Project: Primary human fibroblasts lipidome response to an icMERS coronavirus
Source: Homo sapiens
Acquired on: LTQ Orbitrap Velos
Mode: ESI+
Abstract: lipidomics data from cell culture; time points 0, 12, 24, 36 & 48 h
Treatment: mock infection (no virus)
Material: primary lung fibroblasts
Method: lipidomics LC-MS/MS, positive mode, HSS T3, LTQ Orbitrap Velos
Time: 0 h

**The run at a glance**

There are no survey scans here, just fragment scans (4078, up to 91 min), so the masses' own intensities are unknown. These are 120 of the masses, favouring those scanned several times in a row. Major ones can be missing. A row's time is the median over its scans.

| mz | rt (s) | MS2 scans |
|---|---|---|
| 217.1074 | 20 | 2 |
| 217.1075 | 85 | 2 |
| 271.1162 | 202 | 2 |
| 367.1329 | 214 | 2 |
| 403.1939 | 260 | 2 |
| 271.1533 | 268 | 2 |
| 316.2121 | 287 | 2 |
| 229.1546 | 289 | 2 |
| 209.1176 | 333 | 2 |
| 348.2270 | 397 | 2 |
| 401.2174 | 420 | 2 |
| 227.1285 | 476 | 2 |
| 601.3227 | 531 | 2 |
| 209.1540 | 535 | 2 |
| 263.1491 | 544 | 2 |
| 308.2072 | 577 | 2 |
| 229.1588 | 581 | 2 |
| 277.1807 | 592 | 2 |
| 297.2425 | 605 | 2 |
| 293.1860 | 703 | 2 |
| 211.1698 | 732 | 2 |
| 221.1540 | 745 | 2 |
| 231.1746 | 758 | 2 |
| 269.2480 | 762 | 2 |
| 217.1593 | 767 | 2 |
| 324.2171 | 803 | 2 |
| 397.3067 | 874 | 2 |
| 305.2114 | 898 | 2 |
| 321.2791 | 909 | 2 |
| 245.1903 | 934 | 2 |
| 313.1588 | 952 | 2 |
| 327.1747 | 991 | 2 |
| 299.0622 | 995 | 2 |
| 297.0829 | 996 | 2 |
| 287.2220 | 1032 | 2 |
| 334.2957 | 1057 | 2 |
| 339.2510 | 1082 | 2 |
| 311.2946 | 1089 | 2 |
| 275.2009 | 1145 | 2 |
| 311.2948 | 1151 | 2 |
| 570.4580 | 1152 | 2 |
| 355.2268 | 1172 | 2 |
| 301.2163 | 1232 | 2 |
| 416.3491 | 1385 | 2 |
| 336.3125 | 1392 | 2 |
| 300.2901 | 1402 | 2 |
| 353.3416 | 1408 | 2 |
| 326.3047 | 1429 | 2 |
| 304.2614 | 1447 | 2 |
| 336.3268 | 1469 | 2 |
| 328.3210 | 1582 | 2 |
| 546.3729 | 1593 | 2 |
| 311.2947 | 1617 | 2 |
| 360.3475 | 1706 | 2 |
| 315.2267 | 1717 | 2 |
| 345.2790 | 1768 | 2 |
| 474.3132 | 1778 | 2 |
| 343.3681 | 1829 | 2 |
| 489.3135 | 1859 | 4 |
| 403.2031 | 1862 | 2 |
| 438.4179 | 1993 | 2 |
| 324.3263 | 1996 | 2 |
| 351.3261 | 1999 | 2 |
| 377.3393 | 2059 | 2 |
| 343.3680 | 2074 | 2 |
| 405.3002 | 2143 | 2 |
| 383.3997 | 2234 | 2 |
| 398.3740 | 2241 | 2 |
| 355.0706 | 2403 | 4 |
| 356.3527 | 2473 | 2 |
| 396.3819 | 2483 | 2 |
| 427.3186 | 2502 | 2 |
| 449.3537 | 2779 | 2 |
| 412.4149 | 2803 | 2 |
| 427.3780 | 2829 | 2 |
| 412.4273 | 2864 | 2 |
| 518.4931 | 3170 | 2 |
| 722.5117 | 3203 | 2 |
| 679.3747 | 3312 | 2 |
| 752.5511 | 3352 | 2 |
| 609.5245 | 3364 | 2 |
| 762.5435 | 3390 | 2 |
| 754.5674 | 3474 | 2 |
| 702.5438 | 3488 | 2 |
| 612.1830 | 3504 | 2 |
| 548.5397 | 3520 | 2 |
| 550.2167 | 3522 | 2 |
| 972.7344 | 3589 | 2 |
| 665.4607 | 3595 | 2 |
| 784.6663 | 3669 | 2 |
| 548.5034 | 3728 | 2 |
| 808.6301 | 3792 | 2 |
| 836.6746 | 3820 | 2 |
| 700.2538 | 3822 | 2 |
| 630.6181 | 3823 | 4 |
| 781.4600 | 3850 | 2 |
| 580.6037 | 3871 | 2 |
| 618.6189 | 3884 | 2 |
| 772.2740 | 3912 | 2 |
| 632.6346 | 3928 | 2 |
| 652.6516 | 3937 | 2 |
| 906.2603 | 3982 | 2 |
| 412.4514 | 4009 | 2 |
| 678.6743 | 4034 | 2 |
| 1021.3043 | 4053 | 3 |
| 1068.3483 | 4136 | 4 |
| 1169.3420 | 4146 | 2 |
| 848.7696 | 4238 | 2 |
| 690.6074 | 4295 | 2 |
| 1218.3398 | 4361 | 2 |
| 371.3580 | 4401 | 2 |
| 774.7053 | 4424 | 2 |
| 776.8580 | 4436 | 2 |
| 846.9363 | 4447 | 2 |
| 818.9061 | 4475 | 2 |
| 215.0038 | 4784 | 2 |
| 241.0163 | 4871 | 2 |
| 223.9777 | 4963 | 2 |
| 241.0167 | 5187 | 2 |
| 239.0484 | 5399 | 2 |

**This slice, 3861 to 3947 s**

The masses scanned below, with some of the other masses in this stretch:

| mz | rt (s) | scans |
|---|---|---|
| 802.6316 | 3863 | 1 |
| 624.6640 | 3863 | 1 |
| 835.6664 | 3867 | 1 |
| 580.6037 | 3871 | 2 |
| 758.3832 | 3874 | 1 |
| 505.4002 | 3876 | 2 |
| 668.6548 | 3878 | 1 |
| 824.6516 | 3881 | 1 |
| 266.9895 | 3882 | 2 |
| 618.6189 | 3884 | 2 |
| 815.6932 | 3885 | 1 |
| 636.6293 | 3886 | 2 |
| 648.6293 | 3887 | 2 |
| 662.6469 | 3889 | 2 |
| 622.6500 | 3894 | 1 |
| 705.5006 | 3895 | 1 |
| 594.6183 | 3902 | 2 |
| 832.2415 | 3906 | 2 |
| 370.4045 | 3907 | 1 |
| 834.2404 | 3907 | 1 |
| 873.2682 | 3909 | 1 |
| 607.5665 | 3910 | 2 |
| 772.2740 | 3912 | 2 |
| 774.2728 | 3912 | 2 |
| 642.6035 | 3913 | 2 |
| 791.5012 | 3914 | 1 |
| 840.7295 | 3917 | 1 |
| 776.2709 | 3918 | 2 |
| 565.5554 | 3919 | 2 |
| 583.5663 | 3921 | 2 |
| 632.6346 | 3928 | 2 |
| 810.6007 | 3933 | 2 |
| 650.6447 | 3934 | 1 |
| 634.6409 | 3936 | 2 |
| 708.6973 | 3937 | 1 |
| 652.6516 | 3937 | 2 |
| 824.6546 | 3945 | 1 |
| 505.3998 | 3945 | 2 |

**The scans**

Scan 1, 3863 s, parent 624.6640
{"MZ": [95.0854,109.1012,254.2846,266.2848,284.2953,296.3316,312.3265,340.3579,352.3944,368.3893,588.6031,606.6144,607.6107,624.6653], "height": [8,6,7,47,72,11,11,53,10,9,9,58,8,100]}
By mass alone: 109.1012 C8H13+, 95.0854 C7H11+. No formula scored well. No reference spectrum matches.

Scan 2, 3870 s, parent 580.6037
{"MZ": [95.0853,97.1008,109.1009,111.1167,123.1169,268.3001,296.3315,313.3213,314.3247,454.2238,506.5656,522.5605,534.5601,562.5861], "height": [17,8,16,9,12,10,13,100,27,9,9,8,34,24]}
Ion formula C38H78NO2+; adduct and structure open. A better scan would help confirm this.

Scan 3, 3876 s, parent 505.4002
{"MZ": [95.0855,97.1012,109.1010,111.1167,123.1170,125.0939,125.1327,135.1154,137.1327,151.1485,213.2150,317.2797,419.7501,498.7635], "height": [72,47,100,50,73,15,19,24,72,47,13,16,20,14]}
Candidate ion formulas, none certain: C30H53N2O4+, score 0.81. Top candidate: [M+H]+ of C30H52N2O4. Assuming C30H53N2O4+: assigned product ions: 317.2797 C17H37N2O3+, 151.1485 C11H19+, 137.1327 C10H17+, 125.1327 C9H17+, 123.1170 C9H15+, 111.1167 C8H15+, 109.1010 C8H13+, 97.1012 C7H13+, 95.0855 C7H11+. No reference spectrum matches.

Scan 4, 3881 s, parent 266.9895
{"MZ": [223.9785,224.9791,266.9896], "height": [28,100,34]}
Reads as inorganic or metal-containing ion. Confidence 0.80.

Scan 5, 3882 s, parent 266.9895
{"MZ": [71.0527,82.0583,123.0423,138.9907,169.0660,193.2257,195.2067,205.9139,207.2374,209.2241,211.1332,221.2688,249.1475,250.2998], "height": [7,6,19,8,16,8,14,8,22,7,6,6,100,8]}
Reads as inorganic or metal-containing ion. A better scan would help confirm this. Confidence 0.78.

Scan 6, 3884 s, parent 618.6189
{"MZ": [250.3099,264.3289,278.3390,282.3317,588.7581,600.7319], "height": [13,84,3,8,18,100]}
Ion formula C41H80NO2+; adduct and structure open. A better scan would help confirm this. Some main peaks are unassigned, so the spectrum may be mixed.

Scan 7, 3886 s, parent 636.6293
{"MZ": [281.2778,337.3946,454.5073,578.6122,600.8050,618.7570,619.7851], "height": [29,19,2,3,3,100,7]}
Best ion formula, uncertain: C41H82NO3+. Some main peaks are unassigned, so the spectrum may be mixed.

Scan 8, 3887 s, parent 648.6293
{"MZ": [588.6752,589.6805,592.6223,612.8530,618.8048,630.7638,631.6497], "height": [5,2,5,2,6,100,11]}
Ion formula C42H82NO3+; adduct and structure open. A better scan would help confirm this. Some main peaks are unassigned, so the spectrum may be mixed.

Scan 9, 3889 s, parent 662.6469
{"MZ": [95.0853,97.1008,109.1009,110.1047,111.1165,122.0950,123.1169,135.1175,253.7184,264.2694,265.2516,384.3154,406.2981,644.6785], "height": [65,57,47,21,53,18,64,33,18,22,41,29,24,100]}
Ion formula C43H84NO3+; adduct and structure open. A better scan would help confirm this. Confidence 0.94.
Peaks: 95.0853 = C7H11+; 97.1008 = C7H13+; 109.1009 = C8H13+; 111.1165 = C8H15+; 123.1169 = C9H15+; 135.1175 = C10H15+; 264.2694 = C18H34N+; 265.2516 = C18H33O+

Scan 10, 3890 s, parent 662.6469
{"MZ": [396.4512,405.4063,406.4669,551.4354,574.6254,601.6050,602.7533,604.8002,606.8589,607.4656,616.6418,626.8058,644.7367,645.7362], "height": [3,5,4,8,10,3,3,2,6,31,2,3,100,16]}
Best ion formula, uncertain: C43H84NO3+. A better scan would help confirm this. Some main peaks are unassigned, so the spectrum may be mixed.

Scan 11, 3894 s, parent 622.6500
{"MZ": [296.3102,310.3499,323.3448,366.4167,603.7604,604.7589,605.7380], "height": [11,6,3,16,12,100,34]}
Best ion formula, uncertain: C41H84NO2+. A better scan would help confirm this.

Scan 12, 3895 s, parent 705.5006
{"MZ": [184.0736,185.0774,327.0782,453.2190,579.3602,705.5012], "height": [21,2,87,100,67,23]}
Best ion formula, uncertain: C45H70O4P+. Confidence 0.67.
Peaks: 327.0782 = C18H16O4P+; 453.2190 = C27H34O4P+; 579.3602 = C36H52O4P+ (loss of C9H18); 705.5012 = precursor
Possible structures for C45H69O4P [M+H]+ (probability): tris(2-nonylphenyl) phosphate, CCCCCCCCCc1ccccc1OP(=O)(Oc1ccccc1CCCCCCCCC)Oc1ccccc1CCCCCCCCC (0.09); tris[2-(7-methyloctyl)phenyl] phosphate, CC(C)CCCCCCc1ccccc1OP(=O)(Oc1ccccc1CCCCCCC(C)C)Oc1ccccc1CCCCCCC(C)C (0.07); tris(4-nonylphenyl) phosphate, CCCCCCCCCc1ccc(OP(=O)(Oc2ccc(CCCCCCCCC)cc2)Oc2ccc(CCCCCCCCC)cc2)cc1 (0.07); CCCCCCC(C)(C)c1ccc(OP(=O)(Oc2ccc(C(C)(C)CCCCCC)cc2)Oc2ccc(C(C)(C)CCCCCC)cc2)cc1 (in silico) (0.04); not listed (0.73)

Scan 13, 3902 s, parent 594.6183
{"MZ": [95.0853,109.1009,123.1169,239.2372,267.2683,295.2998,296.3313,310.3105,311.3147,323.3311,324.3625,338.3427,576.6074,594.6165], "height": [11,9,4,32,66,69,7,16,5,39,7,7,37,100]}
Ion C39H80NO2+, likely [M+H]+ of C39H79NO2; structure open. A better scan would help confirm this. Confidence 0.73.
Peaks: 95.0853 = C7H11+; 109.1009 = C8H13+; 123.1169 = C9H15+; 239.2372 = C16H31O+; 267.2683 = C18H35O+; 295.2998 = C20H39O+; 296.3313 = C20H42N+; 310.3105 = C20H40NO+; 323.3311 = C22H43O+; 324.3625 = C22H46N+; 338.3427 = C22H44NO+; 576.6074 = C39H78NO+ (loss of H2O); 594.6165 = precursor

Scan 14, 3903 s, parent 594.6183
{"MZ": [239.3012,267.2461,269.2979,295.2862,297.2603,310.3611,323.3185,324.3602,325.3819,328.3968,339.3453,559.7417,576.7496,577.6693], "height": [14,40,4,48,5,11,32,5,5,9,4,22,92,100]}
Ion formula C39H80NO2+; adduct and structure open. A better scan would help confirm this. Some main peaks are unassigned, so the spectrum may be mixed.

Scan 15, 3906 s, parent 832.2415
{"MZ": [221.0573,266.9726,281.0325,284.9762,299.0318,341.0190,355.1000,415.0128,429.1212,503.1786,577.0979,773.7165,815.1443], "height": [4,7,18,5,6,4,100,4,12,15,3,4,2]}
Reads as siloxane background ion. A better scan would help confirm this. Confidence 0.93.

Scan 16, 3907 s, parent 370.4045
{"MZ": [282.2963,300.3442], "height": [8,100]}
Best ion formula, uncertain: C24H52NO+. A better scan would help confirm this. Some main peaks are unassigned, so the spectrum may be mixed.

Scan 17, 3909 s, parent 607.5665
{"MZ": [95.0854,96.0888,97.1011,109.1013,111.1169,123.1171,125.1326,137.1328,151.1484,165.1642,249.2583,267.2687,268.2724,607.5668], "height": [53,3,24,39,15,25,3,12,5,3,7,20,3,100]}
Ion formula C39H75O4+; adduct and structure open. Confidence 1.00. Likely class: Glycerolipids.
Peaks: 95.0854 = C7H11+; 97.1011 = C7H13+; 109.1013 = C8H13+; 111.1169 = C8H15+; 123.1171 = C9H15+; 125.1326 = C9H17+; 137.1328 = C10H17+; 151.1484 = C11H19+; 165.1642 = C12H21+; 249.2583 = C18H33+; 267.2687 = C18H35O+; 607.5668 = precursor

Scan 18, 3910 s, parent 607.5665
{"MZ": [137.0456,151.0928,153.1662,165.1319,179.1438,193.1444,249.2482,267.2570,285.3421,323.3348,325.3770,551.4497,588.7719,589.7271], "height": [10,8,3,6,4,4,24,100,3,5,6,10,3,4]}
Ion formula C39H75O4+; adduct and structure open. A better scan would help confirm this. Some main peaks are unassigned, so the spectrum may be mixed.

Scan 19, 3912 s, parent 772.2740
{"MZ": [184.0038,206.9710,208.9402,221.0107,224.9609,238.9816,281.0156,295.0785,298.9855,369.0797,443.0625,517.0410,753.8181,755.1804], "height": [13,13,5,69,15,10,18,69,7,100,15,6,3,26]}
Reads as siloxane background ion. A better scan would help confirm this. Confidence 0.93.

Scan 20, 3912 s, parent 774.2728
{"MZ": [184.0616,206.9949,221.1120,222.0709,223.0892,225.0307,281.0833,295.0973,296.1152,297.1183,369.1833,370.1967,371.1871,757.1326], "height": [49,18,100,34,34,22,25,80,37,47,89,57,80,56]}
Reads as siloxane background ion. A better scan would help confirm this. Confidence 0.93.

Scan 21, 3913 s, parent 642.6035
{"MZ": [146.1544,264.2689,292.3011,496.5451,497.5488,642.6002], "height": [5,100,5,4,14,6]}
Probably Cer 39:0;O4, C39H79NO5, as [M+H]+. Confidence 0.84.
Peaks: 146.1544 = C8H20NO+; 264.2689 = C18H34N+; 292.3011 = C20H38N+; 642.6002 = precursor

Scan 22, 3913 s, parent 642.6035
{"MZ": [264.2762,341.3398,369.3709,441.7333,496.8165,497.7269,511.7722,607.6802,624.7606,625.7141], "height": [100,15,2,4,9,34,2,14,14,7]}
Best ion formula, uncertain: C39H80NO5+. Some main peaks are unassigned, so the spectrum may be mixed.

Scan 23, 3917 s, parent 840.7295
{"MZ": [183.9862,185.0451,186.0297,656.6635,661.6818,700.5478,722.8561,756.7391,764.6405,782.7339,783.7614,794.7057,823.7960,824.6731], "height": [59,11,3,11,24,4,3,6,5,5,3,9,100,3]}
Best ion formula, uncertain: C50H98NO8+.

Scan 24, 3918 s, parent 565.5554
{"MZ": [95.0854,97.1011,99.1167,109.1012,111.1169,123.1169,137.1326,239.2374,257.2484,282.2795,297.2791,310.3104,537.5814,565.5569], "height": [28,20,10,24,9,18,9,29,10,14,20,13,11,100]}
Candidate ion formulas, none certain: C37H73O3+, score 0.58. Top candidate: [M+H]+ of C37H72O3. Assuming C37H73O3+: assigned ions: 297.2791 C19H37O2+, 257.2484 C16H33O2+, 239.2374 C16H31O+, 137.1326 C10H17+, 123.1169 C9H15+, 111.1169 C8H15+, 109.1012 C8H13+, 99.1167 C7H15+, 97.1011 C7H13+, 95.0854 C7H11+. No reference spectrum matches.

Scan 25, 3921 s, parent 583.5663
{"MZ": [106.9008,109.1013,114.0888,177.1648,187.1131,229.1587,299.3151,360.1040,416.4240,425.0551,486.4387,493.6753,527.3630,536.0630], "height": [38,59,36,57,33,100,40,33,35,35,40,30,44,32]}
Best ion formula, uncertain: C37H75O4+.

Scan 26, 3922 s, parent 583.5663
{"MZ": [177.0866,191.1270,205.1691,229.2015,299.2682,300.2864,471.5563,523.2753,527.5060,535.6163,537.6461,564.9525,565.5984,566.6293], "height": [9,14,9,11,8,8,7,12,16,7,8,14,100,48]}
Best ion formula, uncertain: C37H75O4+. A better scan would help confirm this. Some main peaks are unassigned, so the spectrum may be mixed.

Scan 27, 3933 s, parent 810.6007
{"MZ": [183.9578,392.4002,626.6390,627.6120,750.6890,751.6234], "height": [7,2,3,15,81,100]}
Best ion formula, uncertain: C46H85NO8P+. Some main peaks are unassigned, so the spectrum may be mixed.

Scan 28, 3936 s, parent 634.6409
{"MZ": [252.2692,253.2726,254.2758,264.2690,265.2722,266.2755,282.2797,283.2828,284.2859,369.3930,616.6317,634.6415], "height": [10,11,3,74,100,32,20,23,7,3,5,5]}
Best ion formula, uncertain: C42H82NO2+. What was isolated is the M+2 isotope of that ion.

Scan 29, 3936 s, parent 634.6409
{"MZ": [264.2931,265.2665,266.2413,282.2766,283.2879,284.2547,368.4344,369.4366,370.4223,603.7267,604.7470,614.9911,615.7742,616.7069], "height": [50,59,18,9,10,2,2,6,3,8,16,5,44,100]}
Best ion formula, uncertain: C42H82NO2+. What was isolated is the M+2 isotope of that ion.

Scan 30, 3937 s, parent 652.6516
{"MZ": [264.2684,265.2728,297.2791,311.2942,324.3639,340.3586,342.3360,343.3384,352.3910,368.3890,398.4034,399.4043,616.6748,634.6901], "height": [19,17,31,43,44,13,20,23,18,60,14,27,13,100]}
Best ion formula, uncertain: C42H84NO3+. What was isolated is the M+2 isotope of that ion. Confidence 0.64.

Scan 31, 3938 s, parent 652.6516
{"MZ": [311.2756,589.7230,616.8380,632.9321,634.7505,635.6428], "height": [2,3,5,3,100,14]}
Best ion formula, uncertain: C42H84NO3+. What was isolated is the M+2 isotope of that ion.

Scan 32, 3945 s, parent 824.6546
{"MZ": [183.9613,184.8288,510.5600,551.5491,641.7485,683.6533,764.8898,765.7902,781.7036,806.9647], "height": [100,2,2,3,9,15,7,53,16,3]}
Best ion formula, uncertain: C48H91NO7P+. A better scan would help confirm this. Some main peaks are unassigned, so the spectrum may be mixed.

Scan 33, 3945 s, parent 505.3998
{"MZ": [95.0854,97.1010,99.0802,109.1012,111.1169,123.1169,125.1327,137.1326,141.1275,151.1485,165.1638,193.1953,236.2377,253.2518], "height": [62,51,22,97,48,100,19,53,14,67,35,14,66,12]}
Candidate ion formulas, none certain: C30H53N2O4+, score 0.78. Top candidate: [M+H]+ of C30H52N2O4. Assuming C30H53N2O4+: fragment formulas: 253.2518 C17H33O+, 236.2377 C16H30N+, 193.1953 C14H25+, 165.1638 C12H21+, 151.1485 C11H19+, 141.1275 C9H17O+, 137.1326 C10H17+, 125.1327 C9H17+, 123.1169 C9H15+, 111.1169 C8H15+, 109.1012 C8H13+, 99.0802 C6H11O+, 97.1010 C7H13+, 95.0854 C7H11+. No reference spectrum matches.

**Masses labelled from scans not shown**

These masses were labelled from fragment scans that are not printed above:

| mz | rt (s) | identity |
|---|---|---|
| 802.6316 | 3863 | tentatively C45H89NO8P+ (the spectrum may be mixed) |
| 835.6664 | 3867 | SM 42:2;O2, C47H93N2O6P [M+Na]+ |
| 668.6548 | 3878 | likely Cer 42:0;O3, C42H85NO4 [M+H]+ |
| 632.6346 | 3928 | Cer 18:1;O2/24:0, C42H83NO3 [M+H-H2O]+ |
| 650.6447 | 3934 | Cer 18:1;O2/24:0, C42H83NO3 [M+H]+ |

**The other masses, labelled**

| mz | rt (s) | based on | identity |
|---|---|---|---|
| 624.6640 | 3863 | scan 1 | unknown |
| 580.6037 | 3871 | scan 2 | probably C38H78NO2+ |
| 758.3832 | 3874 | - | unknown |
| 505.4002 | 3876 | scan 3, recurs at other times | unknown (perhaps background, or a peak's tail) |
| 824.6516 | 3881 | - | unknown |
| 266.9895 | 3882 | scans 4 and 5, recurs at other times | probably an inorganic or metal-containing ion (perhaps background, or a peak's tail) |
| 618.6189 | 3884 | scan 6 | probably C41H80NO2+ (the spectrum may be mixed) |
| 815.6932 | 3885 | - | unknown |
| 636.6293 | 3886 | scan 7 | tentatively C41H82NO3+ (the spectrum may be mixed) |
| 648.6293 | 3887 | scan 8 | probably C42H82NO3+ (the spectrum may be mixed) |
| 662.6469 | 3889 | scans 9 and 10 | probably C43H84NO3+ |
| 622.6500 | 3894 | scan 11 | tentatively C41H84NO2+ |
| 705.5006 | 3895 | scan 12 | tentatively C45H70O4P+ |
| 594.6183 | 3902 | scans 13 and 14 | probably C39H79NO2 [M+H]+ |
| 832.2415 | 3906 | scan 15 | probably a siloxane background ion |
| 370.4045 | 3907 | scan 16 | tentatively C24H52NO+ (the spectrum may be mixed) |
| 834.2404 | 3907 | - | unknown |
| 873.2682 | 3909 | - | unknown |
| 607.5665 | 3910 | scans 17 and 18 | C39H75O4+ |
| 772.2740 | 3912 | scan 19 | probably a siloxane background ion |
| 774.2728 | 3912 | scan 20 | probably a siloxane background ion |
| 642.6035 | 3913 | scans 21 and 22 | likely Cer 39:0;O4, C39H79NO5 [M+H]+ |
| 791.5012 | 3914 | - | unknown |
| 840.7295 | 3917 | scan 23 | tentatively C50H98NO8+ |
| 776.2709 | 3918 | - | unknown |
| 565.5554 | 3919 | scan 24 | unknown |
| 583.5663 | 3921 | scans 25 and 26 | tentatively C37H75O4+ |
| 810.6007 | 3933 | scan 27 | tentatively C46H85NO8P+ (the spectrum may be mixed) |
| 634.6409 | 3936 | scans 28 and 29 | perhaps an isotope peak of C42H82NO2+ |
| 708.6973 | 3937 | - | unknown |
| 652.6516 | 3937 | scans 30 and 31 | perhaps an isotope peak of C42H84NO3+ |
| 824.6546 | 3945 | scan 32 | tentatively C48H91NO7P+ (the spectrum may be mixed) |
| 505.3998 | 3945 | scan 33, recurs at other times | unknown (perhaps background, or a peak's tail) |